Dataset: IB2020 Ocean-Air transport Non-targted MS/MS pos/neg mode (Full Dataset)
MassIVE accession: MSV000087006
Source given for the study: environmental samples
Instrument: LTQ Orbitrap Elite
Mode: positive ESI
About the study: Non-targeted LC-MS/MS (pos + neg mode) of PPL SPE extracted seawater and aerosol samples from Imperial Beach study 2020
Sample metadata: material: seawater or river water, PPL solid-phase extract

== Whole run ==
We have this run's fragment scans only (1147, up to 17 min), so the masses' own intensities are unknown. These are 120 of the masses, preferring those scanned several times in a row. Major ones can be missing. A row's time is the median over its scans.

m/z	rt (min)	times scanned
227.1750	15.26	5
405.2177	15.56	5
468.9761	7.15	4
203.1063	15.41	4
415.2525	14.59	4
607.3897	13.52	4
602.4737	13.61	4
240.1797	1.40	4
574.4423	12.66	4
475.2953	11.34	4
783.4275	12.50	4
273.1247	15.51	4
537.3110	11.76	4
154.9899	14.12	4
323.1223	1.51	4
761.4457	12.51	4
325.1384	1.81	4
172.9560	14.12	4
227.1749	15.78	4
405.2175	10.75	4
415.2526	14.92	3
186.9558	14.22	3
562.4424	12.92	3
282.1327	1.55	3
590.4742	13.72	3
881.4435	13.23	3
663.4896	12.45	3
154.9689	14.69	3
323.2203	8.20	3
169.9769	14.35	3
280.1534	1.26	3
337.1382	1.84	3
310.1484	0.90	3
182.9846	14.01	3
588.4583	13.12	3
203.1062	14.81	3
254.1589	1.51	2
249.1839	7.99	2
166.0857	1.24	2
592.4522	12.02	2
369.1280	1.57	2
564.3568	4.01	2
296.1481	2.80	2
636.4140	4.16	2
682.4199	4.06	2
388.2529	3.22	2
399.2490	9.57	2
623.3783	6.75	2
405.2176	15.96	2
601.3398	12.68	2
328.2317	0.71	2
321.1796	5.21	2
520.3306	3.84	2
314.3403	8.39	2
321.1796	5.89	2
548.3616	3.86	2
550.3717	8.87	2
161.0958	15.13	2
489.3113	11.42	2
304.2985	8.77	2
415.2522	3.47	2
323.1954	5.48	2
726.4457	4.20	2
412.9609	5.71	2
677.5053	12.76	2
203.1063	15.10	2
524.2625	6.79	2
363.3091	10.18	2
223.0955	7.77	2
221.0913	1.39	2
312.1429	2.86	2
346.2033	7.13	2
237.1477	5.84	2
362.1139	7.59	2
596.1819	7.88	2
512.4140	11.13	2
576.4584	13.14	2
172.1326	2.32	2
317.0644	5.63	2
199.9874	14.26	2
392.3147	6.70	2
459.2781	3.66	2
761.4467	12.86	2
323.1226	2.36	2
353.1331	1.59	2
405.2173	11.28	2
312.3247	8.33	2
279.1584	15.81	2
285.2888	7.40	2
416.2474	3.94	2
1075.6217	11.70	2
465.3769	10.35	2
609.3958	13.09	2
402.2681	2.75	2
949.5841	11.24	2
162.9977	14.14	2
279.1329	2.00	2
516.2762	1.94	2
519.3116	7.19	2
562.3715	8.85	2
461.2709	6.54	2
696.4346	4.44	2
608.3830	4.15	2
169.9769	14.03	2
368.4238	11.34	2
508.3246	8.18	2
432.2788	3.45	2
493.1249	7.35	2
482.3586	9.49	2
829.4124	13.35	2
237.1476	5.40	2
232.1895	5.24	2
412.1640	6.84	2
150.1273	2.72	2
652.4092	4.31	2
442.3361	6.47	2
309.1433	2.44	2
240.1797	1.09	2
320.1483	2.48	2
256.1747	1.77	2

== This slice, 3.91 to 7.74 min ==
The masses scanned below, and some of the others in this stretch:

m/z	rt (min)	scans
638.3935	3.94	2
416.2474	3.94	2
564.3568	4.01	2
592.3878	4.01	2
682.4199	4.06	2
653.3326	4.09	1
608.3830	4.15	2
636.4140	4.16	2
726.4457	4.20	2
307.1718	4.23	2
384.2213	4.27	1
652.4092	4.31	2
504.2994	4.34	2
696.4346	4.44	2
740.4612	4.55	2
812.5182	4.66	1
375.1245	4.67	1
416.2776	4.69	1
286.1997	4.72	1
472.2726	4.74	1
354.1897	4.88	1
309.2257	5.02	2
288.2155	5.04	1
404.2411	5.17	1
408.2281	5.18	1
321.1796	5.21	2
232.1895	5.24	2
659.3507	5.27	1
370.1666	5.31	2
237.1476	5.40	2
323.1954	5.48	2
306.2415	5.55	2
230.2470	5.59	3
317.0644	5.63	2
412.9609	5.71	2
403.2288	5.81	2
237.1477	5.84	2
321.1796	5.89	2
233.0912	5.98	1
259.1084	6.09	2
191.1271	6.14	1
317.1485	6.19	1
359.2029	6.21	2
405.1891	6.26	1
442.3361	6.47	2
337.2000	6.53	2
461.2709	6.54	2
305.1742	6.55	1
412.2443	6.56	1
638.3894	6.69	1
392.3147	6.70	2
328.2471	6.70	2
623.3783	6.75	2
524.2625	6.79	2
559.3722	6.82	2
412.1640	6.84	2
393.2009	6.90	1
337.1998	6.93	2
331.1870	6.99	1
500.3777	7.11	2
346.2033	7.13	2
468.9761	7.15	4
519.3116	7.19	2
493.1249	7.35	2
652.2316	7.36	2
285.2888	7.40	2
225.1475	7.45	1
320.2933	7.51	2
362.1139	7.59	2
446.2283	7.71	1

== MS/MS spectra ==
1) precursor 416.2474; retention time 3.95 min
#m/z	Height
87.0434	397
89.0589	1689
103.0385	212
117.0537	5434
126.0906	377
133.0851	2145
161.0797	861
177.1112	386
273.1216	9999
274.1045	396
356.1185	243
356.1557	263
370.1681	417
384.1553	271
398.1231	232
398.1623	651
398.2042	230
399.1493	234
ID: Best ion formula, uncertain: C17H38NO10+. A better scan would help confirm this.

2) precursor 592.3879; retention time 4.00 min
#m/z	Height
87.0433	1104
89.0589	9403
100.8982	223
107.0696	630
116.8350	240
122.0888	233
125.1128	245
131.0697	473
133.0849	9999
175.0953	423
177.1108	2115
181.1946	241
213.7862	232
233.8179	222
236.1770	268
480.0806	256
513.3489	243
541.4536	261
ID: C26H58NO13+; most likely C26H54O13 as [M+NH4]+. No structure assigned. Confidence 0.75. Class: Organooxygen compounds.
Candidates for C26H54O13 [M+NH4]+, with the chance of each:
- CCOCCOCCOCCOCCOCCOCCOCCOCCOCCOCCOCCOCCO (0.43)
- OCCOCCOCCOCCOCCOCCCCOCCOCCOCCOCCOCCOCCO (0.05)
- none of these (0.52)
Peaks:
- 177.1108 C8H17O4+
- 175.0953 C8H15O4+
- 133.0849 C6H13O3+
- 131.0697 C6H11O3+
- 107.0696 C4H11O3+
- 89.0589 C4H9O2+
- 87.0433 C4H7O2+

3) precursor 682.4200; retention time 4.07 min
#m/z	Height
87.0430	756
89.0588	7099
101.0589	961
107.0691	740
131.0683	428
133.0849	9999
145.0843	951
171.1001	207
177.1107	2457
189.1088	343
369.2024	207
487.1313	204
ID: C29H64NO16+; most likely C29H60O16 as [M+NH4]+. No structure assigned. Confidence 0.79.
Candidates for C29H60O16 [M+NH4]+, with the chance of each:
- OCCOCCOCCOCCOCCOCCOCCOCC(O)COCCOCCOCCOCCOCCOCCO (in silico) (0.09)
- COC(O)COCCOCCOCCOCCOCCOCCOCCOCCOCCOCCOCCOCCOCCO (0.05)
- OCCOCCOCCOCCOCCOCCOCC(O)CC(O)COCCOCCOCCOCCOCCOCCO (in silico) (0.03)
- none of these (0.83)
Peaks:
- 177.1107 C8H17O4+
- 145.0843 C7H13O3+
- 133.0849 C6H13O3+
- 107.0691 C4H11O3+
- 101.0589 C5H9O2+
- 89.0588 C4H9O2+
- 87.0430 C4H7O2+

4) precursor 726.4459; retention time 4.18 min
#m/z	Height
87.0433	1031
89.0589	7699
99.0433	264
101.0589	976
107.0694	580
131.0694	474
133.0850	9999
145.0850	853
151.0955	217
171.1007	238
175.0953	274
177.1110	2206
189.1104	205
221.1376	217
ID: C31H68NO17+; most likely C31H64O17 as [M+NH4]+. No structure assigned. Confidence 0.81. Class: Glycerolipids.
Candidates for C31H64O17 [M+NH4]+, with the chance of each:
- OCCOCCOCCOCCOCCOCCOCCOCC(O)COCCOCCOCCOCCOCCOCCOCCO (in silico) (0.07)
- OCCOCCOCCOCCOCCOCCOCCOCCOCC(O)COCCOCCOCCOCCOCCOCCO (in silico) (0.03)
- none of these (0.90)
Peaks:
- 177.1110 C8H17O4+
- 145.0850 C7H13O3+
- 133.0850 C6H13O3+
- 131.0694 C6H11O3+
- 107.0694 C4H11O3+
- 101.0589 C5H9O2+
- 89.0589 C4H9O2+
- 87.0433 C4H7O2+

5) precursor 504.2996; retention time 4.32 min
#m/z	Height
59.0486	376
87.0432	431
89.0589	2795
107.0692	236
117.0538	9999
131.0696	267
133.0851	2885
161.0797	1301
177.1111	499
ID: Likely COC(=O)COCCOCCOCCOCCOCCOCCOCCOCCOCCO (C21H42O12, [M+NH4]+). Confidence 0.79. Class: Carboxylic acids and derivatives.
Candidates for C21H42O12 [M+NH4]+, with the chance of each:
- COC(=O)COCCOCCOCCOCCOCCOCCOCCOCCOCCO (0.79)
- none of these (0.21)
Peaks:
- 177.1111 C8H17O4+ (piece *CCOCCOCCOCCO)
- 161.0797 C7H13O4+
- 133.0851 C6H13O3+ (piece *CCOCCOCCO)
- 117.0538 C5H9O3+
- 89.0589 C4H9O2+ (piece *CCOCCO)
- 87.0432 C4H7O2+

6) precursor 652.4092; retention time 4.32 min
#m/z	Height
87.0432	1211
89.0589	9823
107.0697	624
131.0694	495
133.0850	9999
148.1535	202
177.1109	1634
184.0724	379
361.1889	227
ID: Likely HO-PEG14-OH, OCCOCCOCCOCCOCCOCCOCCOCCOCCOCCOCCOCCOCCOCCO (C28H58O15, [M+NH4]+). Confidence 0.86. Class: Organooxygen compounds.
Candidates for C28H58O15 [M+NH4]+, with the chance of each:
- HO-PEG14-OH, OCCOCCOCCOCCOCCOCCOCCOCCOCCOCCOCCOCCOCCOCCO (0.86)
- none of these (0.14)
Peaks:
- 177.1109 C8H17O4+ (piece *CCOCCOCCOCCO)
- 133.0850 C6H13O3+ (piece *CCOCCOCCO)
- 131.0694 C6H11O3+
- 107.0697 C4H11O3+ (piece *OCCOCCO)
- 89.0589 C4H9O2+ (piece *CCOCCO)
- 87.0432 C4H7O2+

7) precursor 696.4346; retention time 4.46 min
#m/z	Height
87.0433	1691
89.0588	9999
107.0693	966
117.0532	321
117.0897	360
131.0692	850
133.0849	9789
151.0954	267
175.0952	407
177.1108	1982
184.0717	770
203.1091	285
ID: Likely HO-PEG15-OH, OCCOCCOCCOCCOCCOCCOCCOCCOCCOCCOCCOCCOCCOCCOCCO (C30H62O16, [M+NH4]+). Confidence 0.89. Class: Organooxygen compounds.
Candidates for C30H62O16 [M+NH4]+, with the chance of each:
- HO-PEG15-OH, OCCOCCOCCOCCOCCOCCOCCOCCOCCOCCOCCOCCOCCOCCOCCO (0.89)
- none of these (0.11)
Peaks:
- 177.1108 C8H17O4+ (piece *CCOCCOCCOCCO)
- 175.0952 C8H15O4+
- 133.0849 C6H13O3+ (piece *CCOCCOCCO)
- 131.0692 C6H11O3+
- 107.0693 C4H11O3+ (piece *OCCOCCO)
- 89.0588 C4H9O2+ (piece *CCOCCO)
- 87.0433 C4H7O2+

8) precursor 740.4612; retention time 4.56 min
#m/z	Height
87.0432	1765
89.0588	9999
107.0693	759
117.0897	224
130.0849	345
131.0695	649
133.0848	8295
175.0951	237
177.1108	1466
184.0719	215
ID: Likely HO-PEG16-OH, OCCOCCOCCOCCOCCOCCOCCOCCOCCOCCOCCOCCOCCOCCOCCOCCO (C32H66O17, [M+NH4]+). Confidence 0.84. Class: Organooxygen compounds.
Candidates for C32H66O17 [M+NH4]+, with the chance of each:
- HO-PEG16-OH, OCCOCCOCCOCCOCCOCCOCCOCCOCCOCCOCCOCCOCCOCCOCCOCCO (0.84)
- none of these (0.16)
Peaks:
- 177.1108 C8H17O4+ (piece *CCOCCOCCOCCO)
- 133.0848 C6H13O3+ (piece *CCOCCOCCO)
- 131.0695 C6H11O3+
- 107.0693 C4H11O3+ (piece *OCCOCCO)
- 89.0588 C4H9O2+ (piece *CCOCCO)
- 87.0432 C4H7O2+

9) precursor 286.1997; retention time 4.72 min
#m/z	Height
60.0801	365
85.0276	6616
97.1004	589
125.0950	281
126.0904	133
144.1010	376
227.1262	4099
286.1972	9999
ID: Lipid CAR 8:1 (C15H27NO4, [M+H]+), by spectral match. Class: acylcarnitine.
Peaks:
- 286.1972 C15H28NO4+ precursor
- 227.1262 C12H19O4+ (C3H9N lost)
- 125.0950 C8H13O+
- 85.0276 C4H5O2+
- 60.0801 C3H10N+

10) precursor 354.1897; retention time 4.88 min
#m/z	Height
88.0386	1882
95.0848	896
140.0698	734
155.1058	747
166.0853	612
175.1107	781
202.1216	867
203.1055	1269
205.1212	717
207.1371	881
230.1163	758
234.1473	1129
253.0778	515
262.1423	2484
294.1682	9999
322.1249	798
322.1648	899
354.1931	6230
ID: Mass differences fit C2H4O2 to 294.1682. Formula candidates: C18H28NO6+ 0.75. Assuming C18H28NO6+: peaks explained: 294.1682 C16H24NO4+, 262.1423 C15H20NO3+, 234.1473 C14H20NO2+, 207.1371 C13H19O2+, 205.1212 C13H17O2+, 203.1055 C13H15O2+, 202.1216 C13H16NO+, 175.1107 C12H15O+, 166.0853 C9H12NO2+, 155.1058 C9H15O2+, 95.0848 C7H11+.

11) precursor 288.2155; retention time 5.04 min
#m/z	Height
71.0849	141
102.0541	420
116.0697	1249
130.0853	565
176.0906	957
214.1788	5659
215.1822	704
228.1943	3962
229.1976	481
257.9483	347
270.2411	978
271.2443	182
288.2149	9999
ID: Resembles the [M+H]+ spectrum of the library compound (CCCCCCCCCCNC(CC(=O)O)C(=O)O, m/z 274.2013); the precursor differs by +CH2. (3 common, 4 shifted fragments) Ion C15H30NO4+, neutral C15H29NO4. The formula is firmer than the structure.
Peaks:
- 288.2149 C15H30NO4+ precursor
- 228.1943 C13H26NO2+ (C2H4O2 lost)
- 214.1788 C12H24NO2+ (C3H6O2 lost)
- 116.0697 C5H10NO2+
- 102.0541 C4H8NO2+
- 71.0849 C5H11+

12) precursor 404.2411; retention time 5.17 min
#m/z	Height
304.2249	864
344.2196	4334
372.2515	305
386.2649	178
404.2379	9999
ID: The ion is C23H34NO5+. Confidence 0.99.
Peaks:
- 404.2379 C23H34NO5+ precursor
- 344.2196 C21H30NO3+ (C2H4O2 lost)
- 304.2249 C19H30NO2+

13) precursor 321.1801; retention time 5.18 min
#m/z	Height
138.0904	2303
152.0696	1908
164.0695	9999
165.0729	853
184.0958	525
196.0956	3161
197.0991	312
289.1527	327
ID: Best ion formula, uncertain: C17H25N2O4+. A better scan would help confirm this. Confidence 0.86.
Peaks:
- 196.0956 C10H14NO3+
- 184.0958 C9H14NO3+
- 164.0695 C9H10NO2+
- 152.0696 C8H10NO2+
- 138.0904 C8H12NO+

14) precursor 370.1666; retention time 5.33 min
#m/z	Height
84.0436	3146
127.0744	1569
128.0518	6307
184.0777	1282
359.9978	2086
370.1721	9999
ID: C18H28NO5S+; most likely C18H27NO5S as [M+H]+. No structure assigned. A better scan would help confirm this. Confidence 0.78.
Peaks:
- 184.0777 C9H14NOS+
- 128.0518 C6H10NS+
- 127.0744 C7H11O2+
- 84.0436 C4H6NO+

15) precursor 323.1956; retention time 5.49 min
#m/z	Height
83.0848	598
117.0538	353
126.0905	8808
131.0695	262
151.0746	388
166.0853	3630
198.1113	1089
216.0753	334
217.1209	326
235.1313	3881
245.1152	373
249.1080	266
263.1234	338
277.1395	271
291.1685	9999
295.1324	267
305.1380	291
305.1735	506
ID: C17H27N2O4+; most likely C17H26N2O4 as [M+H]+. No structure assigned. Confidence 0.72.
Peaks:
- 291.1685 C16H23N2O3+ (CH4O lost)
- 235.1313 C14H19O3+ (C3H8N2O lost)
- 198.1113 C10H16NO3+
- 166.0853 C9H12NO2+
- 126.0905 C7H12NO+
- 83.0848 C6H11+

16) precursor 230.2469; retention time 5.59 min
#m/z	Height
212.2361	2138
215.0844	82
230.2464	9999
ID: C14H32NO+; most likely C14H31NO as [M+H]+. No structure assigned. A better scan would help confirm this. Confidence 0.76.
Candidates for C14H31NO [M+H]+, with the chance of each:
- 14-aminotetradecan-1-ol, NCCCCCCCCCCCCCCO (0.25)
- 12-(dimethylamino)dodecan-6-ol, CCCCCC(O)CCCCCCN(C)C (0.12)
- 1-(dimethylamino)dodecan-2-ol, CCCCCCCCCCC(O)CN(C)C (0.04)
- none of these (0.59)
Peaks:
- 230.2464 C14H32NO+ precursor
- 212.2361 C14H30N+ (H2O lost)

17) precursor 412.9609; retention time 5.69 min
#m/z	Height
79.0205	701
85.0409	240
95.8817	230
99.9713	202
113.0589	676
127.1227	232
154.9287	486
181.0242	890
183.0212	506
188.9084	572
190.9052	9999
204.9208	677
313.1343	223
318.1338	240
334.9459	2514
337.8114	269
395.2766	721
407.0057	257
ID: Likely inorganic or metal-containing ion. Confidence 0.80.

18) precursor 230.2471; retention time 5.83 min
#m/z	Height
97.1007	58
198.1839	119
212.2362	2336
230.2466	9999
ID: C14H32NO+; most likely C14H31NO as [M+H]+. No structure assigned. Confidence 0.74.
Candidates for C14H31NO [M+H]+, with the chance of each:
- 12-(dimethylamino)dodecan-6-ol, CCCCCC(O)CCCCCCN(C)C (0.27)
- 1-(dimethylamino)dodecan-2-ol, CCCCCCCCCCC(O)CN(C)C (0.07)
- 14-aminotetradecan-1-ol, NCCCCCCCCCCCCCCO (0.06)
- none of these (0.60)
Peaks:
- 230.2466 C14H32NO+ precursor
- 212.2362 C14H30N+ (H2O lost)

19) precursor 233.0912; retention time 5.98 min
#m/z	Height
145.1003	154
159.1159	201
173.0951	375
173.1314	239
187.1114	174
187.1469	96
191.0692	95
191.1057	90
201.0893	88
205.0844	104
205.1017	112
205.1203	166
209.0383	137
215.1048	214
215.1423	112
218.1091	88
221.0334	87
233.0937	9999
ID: Low-mass fragments fit 145.1003 C11H13+.

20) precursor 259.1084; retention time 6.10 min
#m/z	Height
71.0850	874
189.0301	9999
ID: Formula candidates: C12H20O4P+ 0.60; C17H16NaO+ 0.14. If right, neutral C12H19O4P, [M+H]+. Assuming C12H20O4P+: assigned product ions: 189.0301 C7H10O4P+, 71.0850 C5H11+.

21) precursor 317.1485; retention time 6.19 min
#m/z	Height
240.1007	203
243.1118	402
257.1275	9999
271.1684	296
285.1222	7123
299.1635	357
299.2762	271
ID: C17H21N2O4+; most likely C17H20N2O4 as [M+H]+. No structure assigned. Confidence 0.95.
Candidates for C17H20N2O4 [M+H]+, with the chance of each:
- C=CC1=C(C)C(=CC2=C(C)C(CCC(=O)OC)C(=O)N2)NC1=O (in silico) (0.14)
- CCC1=C(C=C2NC(=O)C(C=CC(=O)OC)=C2C)NC(=O)C1C (in silico) (0.04)
- none of these (0.82)
Peaks:
- 285.1222 C16H17N2O3+ (CH4O lost)
- 257.1275 C15H17N2O2+ (C2H4O2 lost)
- 243.1118 C14H15N2O2+ (C3H6O2 lost)

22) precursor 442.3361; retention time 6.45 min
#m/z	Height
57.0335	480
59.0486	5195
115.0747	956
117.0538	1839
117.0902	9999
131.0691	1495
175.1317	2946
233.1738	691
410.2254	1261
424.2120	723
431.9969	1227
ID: Likely PPG (7), CC(O)COC(C)COC(C)COC(C)COC(C)COC(C)COC(C)CO (C21H44O8, [M+NH4]+). Confidence 0.82. Class: Organooxygen compounds.
Candidates for C21H44O8 [M+NH4]+, with the chance of each:
- PPG (7), CC(O)COC(C)COC(C)COC(C)COC(C)COC(C)COC(C)CO (0.82)
- CC(O)COCC(C)OCC(C)OCC(C)OCC(C)OCC(C)OCC(C)O (0.03)
- none of these (0.15)
Peaks:
- 233.1738 C12H25O4+
- 175.1317 C9H19O3+
- 131.0691 C6H11O3+
- 117.0902 C6H13O2+
- 117.0538 C5H9O3+
- 115.0747 C6H11O2+
- 59.0486 C3H7O+
- 57.0335 C3H5O+

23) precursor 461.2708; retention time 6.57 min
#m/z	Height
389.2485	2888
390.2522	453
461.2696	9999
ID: C21H42NaO9+; most likely C21H42O9 as [M+Na]+. No structure assigned. A better scan would help confirm this. Confidence 0.92.
Candidates for C21H42O9 [M+Na]+, with the chance of each:
- CCCCCCOCCOCCOCCOCCOCCOCCOCCC(=O)O (0.42)
- CC(O)COC(C)COC(C)COC(C)COC(C)COC(C)COCCC(=O)O (0.06)
- none of these (0.52)
Peaks:
- 461.2696 C21H42NaO9+ precursor
- 389.2485 C18H38NaO7+ (C3H4O2 lost)

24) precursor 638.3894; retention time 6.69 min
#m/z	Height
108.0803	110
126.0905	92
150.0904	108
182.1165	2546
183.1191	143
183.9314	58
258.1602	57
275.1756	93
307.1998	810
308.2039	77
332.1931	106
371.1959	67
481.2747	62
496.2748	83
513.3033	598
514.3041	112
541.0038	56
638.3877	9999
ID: Best ion formula, uncertain: C35H52N5O6+. Another ion of the same compound would help confirm this. Confidence 0.75.
Peaks:
- 638.3877 C35H52N5O6+ precursor
- 513.3033 C28H41N4O5+
- 307.1998 C17H27N2O3+
- 182.1165 C10H16NO2+
- 150.0904 C9H12NO+
- 108.0803 C7H10N+

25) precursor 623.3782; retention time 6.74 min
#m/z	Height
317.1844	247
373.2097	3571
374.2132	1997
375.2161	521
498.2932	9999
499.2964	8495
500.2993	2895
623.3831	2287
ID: Best ion formula, uncertain: C35H51N4O6+. Confidence 0.57.
Peaks:
- 623.3831 C35H51N4O6+ precursor
- 498.2932 C28H40N3O5+
- 374.2132 C16H30N4O6+•
- 373.2097 C21H29N2O4+

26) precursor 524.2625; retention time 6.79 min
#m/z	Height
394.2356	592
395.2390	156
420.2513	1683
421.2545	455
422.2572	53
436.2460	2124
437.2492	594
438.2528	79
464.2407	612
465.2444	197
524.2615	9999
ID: Best ion formula, uncertain: C30H38NO7+. Confidence 0.69.
Peaks:
- 524.2615 C30H38NO7+ precursor
- 464.2407 C28H34NO5+ (C2H4O2 lost)
- 436.2460 C27H34NO4+ (C3H4O3 lost)
- 420.2513 C27H34NO3+
- 394.2356 C25H32NO3+

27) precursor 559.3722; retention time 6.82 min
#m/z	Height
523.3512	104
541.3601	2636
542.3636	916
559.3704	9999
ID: Best ion formula, uncertain: C32H51N2O6+. Confidence 0.57.
Candidates for C32H50N2O6 [M+H]+, with the chance of each:
- CC1CC(C)CC(C)C(O)C(C#N)=CC=CCC(C2CCCC2C(=O)N2CCOCC2)OC(=O)CC(O)C(C)C1 (0.12)
- CC1(C)CC(C(CC(=O)O)NC(=O)CON=C2C=C3CCC4C(CCC5(C)C4CCC5(C)O)C3(C)CC2)CCO1 (0.04)
- none of these (0.84)
Peaks:
- 559.3704 C32H51N2O6+ precursor
- 541.3601 C32H49N2O5+ (H2O lost)

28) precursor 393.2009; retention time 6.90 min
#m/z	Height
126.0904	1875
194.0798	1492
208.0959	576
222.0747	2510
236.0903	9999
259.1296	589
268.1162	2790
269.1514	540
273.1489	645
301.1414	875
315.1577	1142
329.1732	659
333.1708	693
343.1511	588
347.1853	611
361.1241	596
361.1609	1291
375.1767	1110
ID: The ion is C20H29N2O6+. Confidence 0.96.
Peaks:
- 315.1577 C19H23O4+ (CH6N2O2 lost)
- 301.1414 C18H21O4+ (C2H8N2O2 lost)
- 269.1514 C18H21O2+
- 268.1162 C13H18NO5+
- 236.0903 C12H14NO4+
- 222.0747 C11H12NO4+
- 208.0959 C11H14NO3+
- 194.0798 C10H12NO3+
- 126.0904 C7H12NO+

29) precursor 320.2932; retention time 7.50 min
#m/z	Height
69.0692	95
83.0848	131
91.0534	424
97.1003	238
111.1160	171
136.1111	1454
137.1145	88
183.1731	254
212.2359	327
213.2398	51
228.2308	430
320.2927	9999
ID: The ion is C21H38NO+. Confidence 1.00. Class: Benzene and substituted derivatives.
Peaks:
- 320.2927 C21H38NO+ precursor
- 228.2308 C14H30NO+ (C7H8 lost)
- 212.2359 C14H30N+
- 183.1731 C12H23O+
- 136.1111 C9H14N+
- 111.1160 C8H15+
- 97.1003 C7H13+
- 91.0534 C7H7+
- 83.0848 C6H11+
- 69.0692 C5H9+

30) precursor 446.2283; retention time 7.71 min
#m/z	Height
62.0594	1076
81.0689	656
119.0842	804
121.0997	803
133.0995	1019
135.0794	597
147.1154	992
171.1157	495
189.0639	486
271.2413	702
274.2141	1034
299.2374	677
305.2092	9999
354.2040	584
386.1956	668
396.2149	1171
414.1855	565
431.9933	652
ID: [M+H]+ of LPE 16:4, C21H36NO7P (rule-based lipid annotation). The chain is known only by its carbons and double bonds.
Peaks:
- 305.2092 C19H29O3+
- 274.2141 C18H28NO+
- 171.1157 C13H15+
- 147.1154 C11H15+
- 135.0794 C9H11O+
- 133.0995 C10H13+
- 121.0997 C9H13+
- 119.0842 C9H11+
- 81.0689 C6H9+
- 62.0594 C2H8NO+

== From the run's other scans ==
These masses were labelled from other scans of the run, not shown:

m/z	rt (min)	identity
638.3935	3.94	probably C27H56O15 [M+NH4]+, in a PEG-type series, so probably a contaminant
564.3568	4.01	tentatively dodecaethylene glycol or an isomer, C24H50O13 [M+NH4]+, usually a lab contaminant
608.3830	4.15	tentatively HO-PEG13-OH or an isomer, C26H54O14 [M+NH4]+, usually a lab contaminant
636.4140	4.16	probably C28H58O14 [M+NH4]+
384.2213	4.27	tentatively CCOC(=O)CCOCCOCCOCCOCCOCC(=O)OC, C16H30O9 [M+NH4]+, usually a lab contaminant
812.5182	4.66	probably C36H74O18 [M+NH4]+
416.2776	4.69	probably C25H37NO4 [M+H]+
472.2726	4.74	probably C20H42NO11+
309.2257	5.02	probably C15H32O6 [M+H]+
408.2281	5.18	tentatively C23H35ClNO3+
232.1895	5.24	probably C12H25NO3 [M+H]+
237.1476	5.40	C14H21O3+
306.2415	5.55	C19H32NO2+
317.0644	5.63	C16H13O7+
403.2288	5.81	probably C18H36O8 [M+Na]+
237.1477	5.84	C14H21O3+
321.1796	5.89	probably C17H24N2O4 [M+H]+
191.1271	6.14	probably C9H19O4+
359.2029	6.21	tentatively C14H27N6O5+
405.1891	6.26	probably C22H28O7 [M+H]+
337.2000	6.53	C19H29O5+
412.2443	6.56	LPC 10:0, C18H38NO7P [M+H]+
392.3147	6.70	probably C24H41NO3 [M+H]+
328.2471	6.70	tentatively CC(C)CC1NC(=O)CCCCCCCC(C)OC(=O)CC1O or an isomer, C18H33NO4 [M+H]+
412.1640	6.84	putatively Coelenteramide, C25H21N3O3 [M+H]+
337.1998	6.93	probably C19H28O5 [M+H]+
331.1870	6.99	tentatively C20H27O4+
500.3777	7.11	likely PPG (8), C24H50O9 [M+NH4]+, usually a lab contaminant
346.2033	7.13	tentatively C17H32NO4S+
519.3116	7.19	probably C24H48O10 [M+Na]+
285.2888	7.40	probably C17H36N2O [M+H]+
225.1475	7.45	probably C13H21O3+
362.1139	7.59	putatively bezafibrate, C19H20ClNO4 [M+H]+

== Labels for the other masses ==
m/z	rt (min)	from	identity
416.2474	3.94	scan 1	tentatively C17H38NO10+, in a PEG-type series, so probably a contaminant
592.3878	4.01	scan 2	probably C26H54O13 [M+NH4]+
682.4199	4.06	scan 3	probably C29H60O16 [M+NH4]+, in a PEG-type series, so probably a contaminant
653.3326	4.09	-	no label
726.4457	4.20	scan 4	probably C31H64O17 [M+NH4]+, in a PEG-type series, so probably a contaminant
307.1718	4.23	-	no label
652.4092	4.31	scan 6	likely HO-PEG14-OH, C28H58O15 [M+NH4]+, usually a lab contaminant
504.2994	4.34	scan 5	likely COC(=O)COCCOCCOCCOCCOCCOCCOCCOCCOCCO, C21H42O12 [M+NH4]+, usually a lab contaminant
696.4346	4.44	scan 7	likely HO-PEG15-OH, C30H62O16 [M+NH4]+, usually a lab contaminant
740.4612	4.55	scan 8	likely HO-PEG16-OH, C32H66O17 [M+NH4]+, usually a lab contaminant
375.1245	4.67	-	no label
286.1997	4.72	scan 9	putatively CAR 8:1, C15H27NO4 [M+H]+
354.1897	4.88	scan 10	no label
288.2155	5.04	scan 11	probably C15H29NO4 [M+H]+
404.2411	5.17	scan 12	C23H34NO5+
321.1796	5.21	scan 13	tentatively C17H25N2O4+
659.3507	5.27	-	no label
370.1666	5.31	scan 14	probably C18H27NO5S [M+H]+
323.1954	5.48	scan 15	probably C17H26N2O4 [M+H]+
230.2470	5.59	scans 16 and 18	probably C14H31NO [M+H]+
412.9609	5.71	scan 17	probably an inorganic or metal-containing ion
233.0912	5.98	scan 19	no label
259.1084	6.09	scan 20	no label
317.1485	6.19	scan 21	probably C17H20N2O4 [M+H]+
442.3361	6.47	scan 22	likely PPG (7), C21H44O8 [M+NH4]+, usually a lab contaminant
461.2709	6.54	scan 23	probably C21H42O9 [M+Na]+
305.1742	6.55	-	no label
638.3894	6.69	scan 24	tentatively C35H52N5O6+
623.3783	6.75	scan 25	tentatively C35H51N4O6+
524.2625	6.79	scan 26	tentatively C30H38NO7+
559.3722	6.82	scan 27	tentatively C32H51N2O6+
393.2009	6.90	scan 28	C20H29N2O6+
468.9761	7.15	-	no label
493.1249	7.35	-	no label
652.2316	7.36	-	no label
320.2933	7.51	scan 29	C21H38NO+
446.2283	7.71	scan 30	LPE 16:4, C21H36NO7P [M+H]+